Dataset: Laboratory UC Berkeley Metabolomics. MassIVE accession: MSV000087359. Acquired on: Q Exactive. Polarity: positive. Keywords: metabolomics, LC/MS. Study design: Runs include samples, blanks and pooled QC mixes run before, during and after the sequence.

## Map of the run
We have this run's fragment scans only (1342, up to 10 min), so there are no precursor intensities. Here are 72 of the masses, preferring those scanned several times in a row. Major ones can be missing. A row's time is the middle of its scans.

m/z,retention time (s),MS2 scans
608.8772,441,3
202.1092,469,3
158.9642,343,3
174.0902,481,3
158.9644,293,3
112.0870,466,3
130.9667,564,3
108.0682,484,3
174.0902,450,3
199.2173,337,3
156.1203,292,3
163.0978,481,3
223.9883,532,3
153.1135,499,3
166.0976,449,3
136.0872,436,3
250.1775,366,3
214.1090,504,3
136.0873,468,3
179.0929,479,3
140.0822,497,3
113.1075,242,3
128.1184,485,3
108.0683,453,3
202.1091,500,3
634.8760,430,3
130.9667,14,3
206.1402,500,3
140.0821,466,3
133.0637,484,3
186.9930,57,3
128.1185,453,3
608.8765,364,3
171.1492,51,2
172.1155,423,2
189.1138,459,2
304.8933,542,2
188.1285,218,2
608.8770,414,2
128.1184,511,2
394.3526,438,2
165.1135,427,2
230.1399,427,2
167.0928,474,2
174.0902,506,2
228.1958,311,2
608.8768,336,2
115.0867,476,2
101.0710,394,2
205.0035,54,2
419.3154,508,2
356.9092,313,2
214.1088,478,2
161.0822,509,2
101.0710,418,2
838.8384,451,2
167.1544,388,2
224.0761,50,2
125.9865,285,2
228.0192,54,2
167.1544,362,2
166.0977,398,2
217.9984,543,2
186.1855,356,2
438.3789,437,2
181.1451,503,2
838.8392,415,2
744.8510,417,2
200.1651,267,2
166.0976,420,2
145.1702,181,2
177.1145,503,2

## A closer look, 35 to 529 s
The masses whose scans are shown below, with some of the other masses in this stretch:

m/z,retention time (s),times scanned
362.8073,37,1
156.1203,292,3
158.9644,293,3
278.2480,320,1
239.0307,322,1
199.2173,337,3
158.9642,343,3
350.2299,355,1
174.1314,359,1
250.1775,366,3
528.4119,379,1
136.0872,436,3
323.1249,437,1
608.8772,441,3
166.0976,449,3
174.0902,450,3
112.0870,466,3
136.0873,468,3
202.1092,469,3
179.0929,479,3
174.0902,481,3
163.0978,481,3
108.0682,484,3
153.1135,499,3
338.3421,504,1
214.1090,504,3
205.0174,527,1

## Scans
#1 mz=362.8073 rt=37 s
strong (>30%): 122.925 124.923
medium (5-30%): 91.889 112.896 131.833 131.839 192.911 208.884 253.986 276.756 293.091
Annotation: Likely inorganic or metal-containing ion. (p = 0.65)

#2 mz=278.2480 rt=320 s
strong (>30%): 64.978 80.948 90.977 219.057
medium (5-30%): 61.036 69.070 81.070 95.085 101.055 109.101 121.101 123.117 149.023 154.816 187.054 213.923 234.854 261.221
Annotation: Tentative composition C18H32NO+. The call may need more than this one scan. Much of the strong signal is not assigned to this ion.

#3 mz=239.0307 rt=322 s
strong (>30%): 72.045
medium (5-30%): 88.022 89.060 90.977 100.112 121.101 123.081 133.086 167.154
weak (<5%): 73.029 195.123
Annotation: By mass alone: 89.060 C4H9O2+. Formula candidates: C10H11N2OS2+ 0.10. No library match.

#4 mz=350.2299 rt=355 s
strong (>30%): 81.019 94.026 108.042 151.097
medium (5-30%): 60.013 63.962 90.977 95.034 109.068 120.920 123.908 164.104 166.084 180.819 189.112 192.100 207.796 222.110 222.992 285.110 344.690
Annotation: Likely formula C18H33NO4 ([M+Na]+, ion C18H33NNaO4+). (p = 0.77).
Peak formulas, by exact mass: 94.026 C3H5NNaO+ | 95.034 C2H7O4+ | 108.042 C4H7NNaO+ | 151.097 C6H15O4+ | 164.104 C8H15NNaO+ | 166.084 C7H13NNaO2+ | 189.112 C9H17O4+ | 192.100 C9H15NNaO2+ | 222.110 C10H17NNaO3+

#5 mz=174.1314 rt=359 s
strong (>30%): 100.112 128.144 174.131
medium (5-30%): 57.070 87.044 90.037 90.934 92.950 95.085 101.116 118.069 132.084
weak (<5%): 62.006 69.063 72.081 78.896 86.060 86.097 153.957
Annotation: Tentative composition C9H20NS+. The call may need more than this one scan. (p = 0.84).
Possible structures for C9H19NS [M+H]+ (probability): N,N-dibutylmethanethioamide, CCCCN(C=S)CCCC: 16% | other: 84%
Peak formulas, by exact mass: 57.070 C4H9+ | 62.006 CH4NS+ | 72.081 C4H10N+ | 86.097 C5H12N+ (loss of C4H8S) | 90.037 C3H8NS+ (loss of C6H12) | 95.085 C7H11+ | 100.112 C6H14N+ (loss of C3H6S) | 118.069 C5H12NS+ (loss of C4H8) | 128.144 C8H18N+ (loss of CH2S) | 132.084 C6H14NS+ (loss of C3H6) | 174.131 C9H20NS+ precursor

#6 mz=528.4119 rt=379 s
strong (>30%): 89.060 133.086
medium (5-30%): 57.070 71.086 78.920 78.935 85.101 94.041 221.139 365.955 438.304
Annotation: [M+NH4]+ of C26H54O9; a weak lead is CCCCCCCCCCOCCOCCOCCOCCOCCOCCOCCOCCO or something close to it. (p = 0.68).
Peak formulas, by exact mass: 57.070 C4H9+ | 71.086 C5H11+ | 85.101 C6H13+ | 89.060 C4H9O2+ | 133.086 C6H13O3+ | 221.139 C10H21O5+

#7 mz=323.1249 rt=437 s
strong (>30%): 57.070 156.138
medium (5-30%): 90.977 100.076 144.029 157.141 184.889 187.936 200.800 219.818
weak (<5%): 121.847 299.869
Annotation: Tentative composition C16H23N2OS2+. (p = 0.67).
Possible structures for C16H22N2OS2 [M+H]+ (probability): CCCCN(CCCC)C(=O)Sc1nc2ccccc2s1 (in silico): 11% | CC(C)CN(CC(C)C)C(=O)Sc1nc2ccccc2s1 (in silico): 3% | other: 86%
Peak formulas, by exact mass: 57.070 C4H9+ | 100.076 C5H10NO+ | 156.138 C9H18NO+

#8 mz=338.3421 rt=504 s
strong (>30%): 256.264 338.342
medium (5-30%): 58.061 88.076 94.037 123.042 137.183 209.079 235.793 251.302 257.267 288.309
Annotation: [M+H]+ of C22H43NO; probably N-cyclohexylhexadecanamide, CCCCCCCCCCCCCCCC(=O)NC1CCCCC1 or a near isomer. A better scan would help confirm this. (p = 0.70).
Peak formulas, by exact mass: 88.076 C4H10NO+ | 256.264 C16H34NO+ (loss of C6H10) | 338.342 C22H44NO+ precursor

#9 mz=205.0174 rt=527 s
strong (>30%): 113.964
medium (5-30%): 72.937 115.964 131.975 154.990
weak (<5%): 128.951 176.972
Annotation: Likely inorganic or metal-containing ion. (p = 0.80)

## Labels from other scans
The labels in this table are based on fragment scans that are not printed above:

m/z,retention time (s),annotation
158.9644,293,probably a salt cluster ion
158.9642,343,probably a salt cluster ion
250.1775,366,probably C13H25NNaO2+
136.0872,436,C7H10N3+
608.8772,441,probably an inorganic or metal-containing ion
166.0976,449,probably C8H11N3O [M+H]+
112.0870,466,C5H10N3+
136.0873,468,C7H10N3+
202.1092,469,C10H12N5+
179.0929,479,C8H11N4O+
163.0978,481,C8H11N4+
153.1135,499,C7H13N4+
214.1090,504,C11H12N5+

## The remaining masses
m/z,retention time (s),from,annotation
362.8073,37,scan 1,probably an inorganic or metal-containing ion
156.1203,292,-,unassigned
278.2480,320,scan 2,tentatively C18H32NO+ (the spectrum may be mixed)
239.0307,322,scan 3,unassigned
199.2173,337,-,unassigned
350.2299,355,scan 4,probably C18H33NO4 [M+Na]+
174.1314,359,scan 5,tentatively C9H20NS+
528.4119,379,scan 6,"tentatively CCCCCCCCCCOCCOCCOCCOCCOCCOCCOCCOCCO or an isomer, C26H54O9 [M+NH4]+, usually a lab contaminant"
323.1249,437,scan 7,tentatively C16H23N2OS2+
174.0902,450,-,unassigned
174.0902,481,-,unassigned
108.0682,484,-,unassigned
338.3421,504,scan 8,"likely N-cyclohexylhexadecanamide or an isomer, C22H43NO [M+H]+, usually a lab contaminant"
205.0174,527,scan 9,probably an inorganic or metal-containing ion